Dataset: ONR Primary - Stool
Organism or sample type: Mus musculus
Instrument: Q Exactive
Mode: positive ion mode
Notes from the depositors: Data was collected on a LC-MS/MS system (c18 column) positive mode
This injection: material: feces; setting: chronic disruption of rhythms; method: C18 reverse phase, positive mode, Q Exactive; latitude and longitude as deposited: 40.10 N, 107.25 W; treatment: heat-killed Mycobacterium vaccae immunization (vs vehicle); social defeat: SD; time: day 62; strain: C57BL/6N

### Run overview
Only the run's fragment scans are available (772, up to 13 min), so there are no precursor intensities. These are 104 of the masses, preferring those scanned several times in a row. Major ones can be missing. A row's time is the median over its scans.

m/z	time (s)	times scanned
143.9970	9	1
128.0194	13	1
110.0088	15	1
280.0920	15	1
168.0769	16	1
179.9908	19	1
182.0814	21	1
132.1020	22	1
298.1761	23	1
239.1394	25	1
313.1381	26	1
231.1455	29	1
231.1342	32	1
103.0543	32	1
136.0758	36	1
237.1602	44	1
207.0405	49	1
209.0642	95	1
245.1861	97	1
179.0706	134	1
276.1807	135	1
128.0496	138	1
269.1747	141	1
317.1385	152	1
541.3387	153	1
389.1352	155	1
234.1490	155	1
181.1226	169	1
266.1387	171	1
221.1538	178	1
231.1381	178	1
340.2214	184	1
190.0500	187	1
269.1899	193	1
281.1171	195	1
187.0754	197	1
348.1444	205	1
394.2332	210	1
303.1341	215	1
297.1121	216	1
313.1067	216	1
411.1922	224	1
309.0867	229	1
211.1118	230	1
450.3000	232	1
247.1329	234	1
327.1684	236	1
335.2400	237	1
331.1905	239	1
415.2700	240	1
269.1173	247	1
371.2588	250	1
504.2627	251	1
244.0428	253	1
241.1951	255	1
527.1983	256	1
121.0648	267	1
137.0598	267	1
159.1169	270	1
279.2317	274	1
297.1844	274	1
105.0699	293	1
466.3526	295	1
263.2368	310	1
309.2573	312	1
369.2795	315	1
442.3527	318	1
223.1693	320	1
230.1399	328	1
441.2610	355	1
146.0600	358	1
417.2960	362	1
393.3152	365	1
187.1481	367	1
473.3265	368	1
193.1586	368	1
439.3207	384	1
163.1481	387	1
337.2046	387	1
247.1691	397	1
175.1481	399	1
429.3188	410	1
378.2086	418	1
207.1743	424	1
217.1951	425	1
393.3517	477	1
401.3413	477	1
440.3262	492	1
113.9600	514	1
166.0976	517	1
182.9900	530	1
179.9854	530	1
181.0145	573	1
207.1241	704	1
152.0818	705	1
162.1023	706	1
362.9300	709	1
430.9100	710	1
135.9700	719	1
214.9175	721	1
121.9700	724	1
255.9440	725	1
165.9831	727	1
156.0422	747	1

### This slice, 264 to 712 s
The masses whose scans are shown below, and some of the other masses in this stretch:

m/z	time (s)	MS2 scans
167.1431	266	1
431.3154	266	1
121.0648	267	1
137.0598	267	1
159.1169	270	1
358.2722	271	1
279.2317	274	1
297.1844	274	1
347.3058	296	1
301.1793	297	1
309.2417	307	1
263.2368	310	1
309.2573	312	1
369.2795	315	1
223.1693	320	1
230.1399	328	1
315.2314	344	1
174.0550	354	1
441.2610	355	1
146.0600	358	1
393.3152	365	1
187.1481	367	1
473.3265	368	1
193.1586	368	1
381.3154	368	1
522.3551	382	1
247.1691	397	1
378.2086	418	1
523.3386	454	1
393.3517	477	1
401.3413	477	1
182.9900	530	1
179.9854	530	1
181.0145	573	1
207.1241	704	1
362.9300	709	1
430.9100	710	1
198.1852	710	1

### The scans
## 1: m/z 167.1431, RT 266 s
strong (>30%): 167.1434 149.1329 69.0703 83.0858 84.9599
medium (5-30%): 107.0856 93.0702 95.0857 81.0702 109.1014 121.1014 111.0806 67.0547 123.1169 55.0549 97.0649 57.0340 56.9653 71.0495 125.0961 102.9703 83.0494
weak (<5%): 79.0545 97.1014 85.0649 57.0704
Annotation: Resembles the [M+H-H2O]+ spectrum of Citronellic acid (CC(C)=CCCC(C)CC(=O)O, m/z 153.1274); the precursor differs by +CH2. (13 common, 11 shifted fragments) That gives C11H19O+. Reads as one more CH2 (methylated form or homolog).
Assigned peaks: 55.0549: C4H7+ (C7H12O lost); 57.0340: C3H5O+ (C8H14 lost); 57.0704: C4H9+ (C7H10O lost); 67.0547: C5H7+ (C6H12O lost); 69.0703: C5H9+ (C6H10O lost); 71.0495: C4H7O+ (C7H12 lost); 79.0545: C6H7+ (C5H12O lost); 81.0702: C6H9+ (C5H10O lost); 83.0494: C5H7O+ (C6H12 lost); 83.0858: C6H11+ (C5H8O lost); 85.0649: C5H9O+ (C6H10 lost); 93.0702: C7H9+ (C4H10O lost); 95.0857: C7H11+ (C4H8O lost); 97.0649: C6H9O+ (C5H10 lost); 97.1014: C7H13+ (C4H6O lost); 107.0856: C8H11+ (C3H8O lost); 109.1014: C8H13+ (C3H6O lost); 111.0806: C7H11O+ (C4H8 lost); 121.1014: C9H13+ (C2H6O lost); 123.1169: C9H15+ (C2H4O lost); 125.0961: C8H13O+ (C3H6 lost); 149.1329: C11H17+ (H2O lost); 167.1434: C11H19O+ (precursor)

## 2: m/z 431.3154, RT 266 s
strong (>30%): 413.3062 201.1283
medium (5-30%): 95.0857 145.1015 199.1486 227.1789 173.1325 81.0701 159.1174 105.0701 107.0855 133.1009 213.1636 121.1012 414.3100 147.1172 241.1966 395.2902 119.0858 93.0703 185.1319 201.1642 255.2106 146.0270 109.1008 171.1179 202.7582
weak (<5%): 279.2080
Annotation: Ion formula C27H43O4+; adduct and structure open. Class: Steroids and steroid derivatives.
Assigned peaks: 81.0701: C6H9+; 93.0703: C7H9+; 95.0857: C7H11+; 105.0701: C8H9+; 107.0855: C8H11+; 109.1008: C8H13+; 119.0858: C9H11+; 121.1012: C9H13+; 133.1009: C10H13+; 145.1015: C11H13+; 147.1172: C11H15+; 159.1174: C12H15+; 171.1179: C13H15+; 173.1325: C13H17+; 185.1319: C14H17+; 199.1486: C15H19+; 201.1283: C14H17O+; 201.1642: C15H21+; 213.1636: C16H21+; 227.1789: C17H23+; 255.2106: C19H27+ (C8H16O4 lost); 413.3062: C27H41O3+ (H2O lost)

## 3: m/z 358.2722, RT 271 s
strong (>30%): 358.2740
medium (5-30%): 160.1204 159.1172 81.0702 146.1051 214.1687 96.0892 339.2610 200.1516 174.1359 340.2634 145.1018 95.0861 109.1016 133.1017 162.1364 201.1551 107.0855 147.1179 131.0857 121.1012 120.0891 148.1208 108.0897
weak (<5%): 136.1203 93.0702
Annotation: Low-mass fragments fit 145.1018 C11H13+, 133.1017 C10H13+, 131.0857 C10H11+, 121.1012 C9H13+, 109.1016 C8H13+, 107.0855 C8H11+, 95.0861 C7H11+, 93.0702 C7H9+, 81.0702 C6H9+.

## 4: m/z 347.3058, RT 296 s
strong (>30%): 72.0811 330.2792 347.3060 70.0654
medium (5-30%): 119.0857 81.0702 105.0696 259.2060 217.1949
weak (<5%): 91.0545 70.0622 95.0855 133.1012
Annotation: Ion formula C22H39N2O+; adduct and structure open.
Assigned peaks: 70.0654: C4H8N+; 72.0811: C4H10N+; 81.0702: C6H9+; 91.0545: C7H7+; 95.0855: C7H11+; 105.0696: C8H9+; 119.0857: C9H11+; 133.1012: C10H13+; 217.1949: C16H25+ (C6H14N2O lost); 259.2060: C18H27O+ (C4H12N2 lost); 330.2792: C22H36NO+ (NH3 lost); 347.3060: C22H39N2O+ (precursor)

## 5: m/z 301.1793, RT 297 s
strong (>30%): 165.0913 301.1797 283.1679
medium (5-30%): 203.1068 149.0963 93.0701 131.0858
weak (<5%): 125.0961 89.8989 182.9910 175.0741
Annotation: Best ion formula, uncertain: C19H25O3+. This ion alone may not settle the call.
Assigned peaks: 93.0701: C7H9+; 125.0961: C8H13O+ (C11H12O2 lost); 131.0858: C10H11+ (C9H14O3 lost); 149.0963: C10H13O+ (C9H12O2 lost); 165.0913: C10H13O2+ (C9H12O lost); 203.1068: C13H15O2+ (C6H10O lost); 301.1797: C19H25O3+ (precursor)

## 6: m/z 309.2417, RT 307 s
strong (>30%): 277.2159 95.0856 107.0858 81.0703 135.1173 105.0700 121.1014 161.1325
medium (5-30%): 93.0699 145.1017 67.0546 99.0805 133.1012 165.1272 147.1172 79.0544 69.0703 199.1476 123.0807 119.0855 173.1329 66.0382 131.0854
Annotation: Ion formula C19H33O3+; adduct and structure open.
Assigned peaks: 67.0546: C5H7+; 69.0703: C5H9+; 79.0544: C6H7+; 81.0703: C6H9+; 93.0699: C7H9+; 95.0856: C7H11+; 99.0805: C6H11O+; 105.0700: C8H9+; 107.0858: C8H11+; 119.0855: C9H11+ (C10H22O3 lost); 121.1014: C9H13+ (C10H20O3 lost); 123.0807: C8H11O+ (C11H22O2 lost); 131.0854: C10H11+; 133.1012: C10H13+ (C9H20O3 lost); 135.1173: C10H15+ (C9H18O3 lost); 145.1017: C11H13+; 147.1172: C11H15+ (C8H18O3 lost); 161.1325: C12H17+ (C7H16O3 lost); 165.1272: C11H17O+ (C8H16O2 lost); 277.2159: C18H29O2+ (CH4O lost)

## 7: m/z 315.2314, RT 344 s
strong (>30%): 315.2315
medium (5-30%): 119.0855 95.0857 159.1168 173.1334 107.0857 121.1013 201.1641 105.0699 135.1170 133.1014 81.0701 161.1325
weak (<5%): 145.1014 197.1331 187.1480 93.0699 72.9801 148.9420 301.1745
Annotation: Ion formula C21H31O2+; adduct and structure open.
Assigned peaks: 81.0701: C6H9+; 93.0699: C7H9+; 95.0857: C7H11+; 105.0699: C8H9+; 107.0857: C8H11+; 119.0855: C9H11+ (C12H20O2 lost); 121.1013: C9H13+ (C12H18O2 lost); 133.1014: C10H13+ (C11H18O2 lost); 135.1170: C10H15+ (C11H16O2 lost); 145.1014: C11H13+ (C10H18O2 lost); 159.1168: C12H15+ (C9H16O2 lost); 161.1325: C12H17+ (C9H14O2 lost); 173.1334: C13H17+ (C8H14O2 lost); 187.1480: C14H19+ (C7H12O2 lost); 197.1331: C15H17+ (C6H14O2 lost); 201.1641: C15H21+ (C6H10O2 lost); 315.2315: C21H31O2+ (precursor)
Chance of each structure: 5beta-dihydrodeoxycorticosterone, CC12CCC(=O)CC1CCC1C2CCC2(C)C(C(=O)CO)CCC12 as [M+H-H2O]+: 0.11; Tetrahydrodeoxycortisol, CC12CCC(O)CC1CCC1C2CCC2(C)C1CCC2(O)C(=O)CO as [M+H-2H2O]+: 0.05; something else: 0.84

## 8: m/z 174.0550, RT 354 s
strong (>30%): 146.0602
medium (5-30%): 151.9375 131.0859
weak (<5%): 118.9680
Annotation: Ion formula C10H8NO2+; adduct and structure open.
Assigned peaks: 146.0602: C9H8NO+ (CO lost)
Chance of each structure: (2-oxo-2,3-dihydro-1H-indol-3-yl)acetic acid, O=C(O)CC1C(O)=Nc2ccccc21 as [M+H-H2O]+: 0.26; N-Phenylmaleimide, O=C1C=CC(=O)N1c1ccccc1 as [M+H]+: 0.04; something else: 0.70

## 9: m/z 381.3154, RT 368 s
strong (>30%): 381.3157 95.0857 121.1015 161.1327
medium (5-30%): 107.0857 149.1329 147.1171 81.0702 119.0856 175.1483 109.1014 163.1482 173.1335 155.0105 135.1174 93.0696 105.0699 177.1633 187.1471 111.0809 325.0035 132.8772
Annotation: Best ion formula, uncertain: C27H41O+.
Assigned peaks: 81.0702: C6H9+; 93.0696: C7H9+; 95.0857: C7H11+; 105.0699: C8H9+; 107.0857: C8H11+; 109.1014: C8H13+; 111.0809: C7H11O+; 119.0856: C9H11+; 121.1015: C9H13+; 135.1174: C10H15+; 147.1171: C11H15+; 149.1329: C11H17+; 161.1327: C12H17+; 163.1482: C12H19+; 173.1335: C13H17+; 175.1483: C13H19+; 177.1633: C13H21+; 381.3157: C27H41O+ (precursor)

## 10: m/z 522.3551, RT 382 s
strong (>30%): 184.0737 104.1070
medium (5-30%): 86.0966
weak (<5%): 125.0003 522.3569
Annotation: LPC 18:1, C26H52NO7P, [M+H]+; lysophosphatidylcholine by its class-specific fragments.
Assigned peaks: 86.0966: C5H12N+; 104.1070: C5H14NO+; 125.0003: C2H6O4P+; 184.0737: C5H15NO4P+; 522.3569: C26H53NO7P+ (precursor)

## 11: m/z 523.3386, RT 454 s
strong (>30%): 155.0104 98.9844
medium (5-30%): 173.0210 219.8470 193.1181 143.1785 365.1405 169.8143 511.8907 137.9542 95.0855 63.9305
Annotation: Best ion formula, uncertain: C26H52O8P+.
Assigned peaks: 95.0855: C7H11+; 98.9844: H4O4P+; 155.0104: C3H8O5P+; 173.0210: C3H10O6P+

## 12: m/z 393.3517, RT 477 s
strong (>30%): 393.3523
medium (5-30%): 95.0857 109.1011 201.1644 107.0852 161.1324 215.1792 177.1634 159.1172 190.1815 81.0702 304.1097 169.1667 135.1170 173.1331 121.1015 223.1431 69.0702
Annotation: Best ion formula, uncertain: C29H45+.
Assigned peaks: 69.0702: C5H9+; 81.0702: C6H9+; 95.0857: C7H11+; 107.0852: C8H11+; 109.1011: C8H13+; 121.1015: C9H13+; 135.1170: C10H15+; 159.1172: C12H15+; 161.1324: C12H17+; 173.1331: C13H17+; 177.1634: C13H21+; 201.1644: C15H21+ (C14H24 lost); 215.1792: C16H23+ (C13H22 lost); 393.3523: C29H45+ (precursor)

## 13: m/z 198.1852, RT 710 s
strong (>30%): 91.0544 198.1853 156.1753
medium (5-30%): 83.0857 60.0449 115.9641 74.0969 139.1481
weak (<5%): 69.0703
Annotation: Ion C12H24NO+, likely [M+H]+ of C12H23NO; structure open.
Assigned peaks: 60.0449: C2H6NO+ (C10H18 lost); 69.0703: C5H9+ (C7H15NO lost); 74.0969: C4H12N+ (C8H12O lost); 83.0857: C6H11+ (C6H13NO lost); 91.0544: C7H7+; 139.1481: C10H19+ (C2H5NO lost); 156.1753: C10H22N+ (C2H2O lost); 198.1853: C12H24NO+ (precursor)

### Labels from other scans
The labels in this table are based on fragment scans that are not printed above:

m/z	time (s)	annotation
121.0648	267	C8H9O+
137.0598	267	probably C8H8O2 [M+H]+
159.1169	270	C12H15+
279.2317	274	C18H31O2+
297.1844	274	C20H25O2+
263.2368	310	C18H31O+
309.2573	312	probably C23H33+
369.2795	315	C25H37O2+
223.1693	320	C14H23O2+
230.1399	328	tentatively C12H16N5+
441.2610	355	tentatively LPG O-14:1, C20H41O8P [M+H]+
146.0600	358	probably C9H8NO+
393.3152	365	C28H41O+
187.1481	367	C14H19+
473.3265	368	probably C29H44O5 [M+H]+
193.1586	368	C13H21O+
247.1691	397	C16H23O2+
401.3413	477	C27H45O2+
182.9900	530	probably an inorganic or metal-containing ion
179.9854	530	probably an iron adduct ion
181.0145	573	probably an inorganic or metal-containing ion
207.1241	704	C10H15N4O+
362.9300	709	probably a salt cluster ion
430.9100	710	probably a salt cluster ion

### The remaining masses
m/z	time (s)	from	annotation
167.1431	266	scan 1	C11H19O+
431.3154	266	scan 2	C27H43O4+
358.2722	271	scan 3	unassigned
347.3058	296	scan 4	C22H39N2O+
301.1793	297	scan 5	tentatively C19H25O3+
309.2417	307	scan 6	C19H33O3+
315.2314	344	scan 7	C21H31O2+
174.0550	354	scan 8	C10H8NO2+
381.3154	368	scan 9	tentatively C27H41O+
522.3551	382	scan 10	LPC 18:1, C26H52NO7P [M+H]+
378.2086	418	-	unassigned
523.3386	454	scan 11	tentatively C26H52O8P+
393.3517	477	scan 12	tentatively C29H45+
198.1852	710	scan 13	probably C12H23NO [M+H]+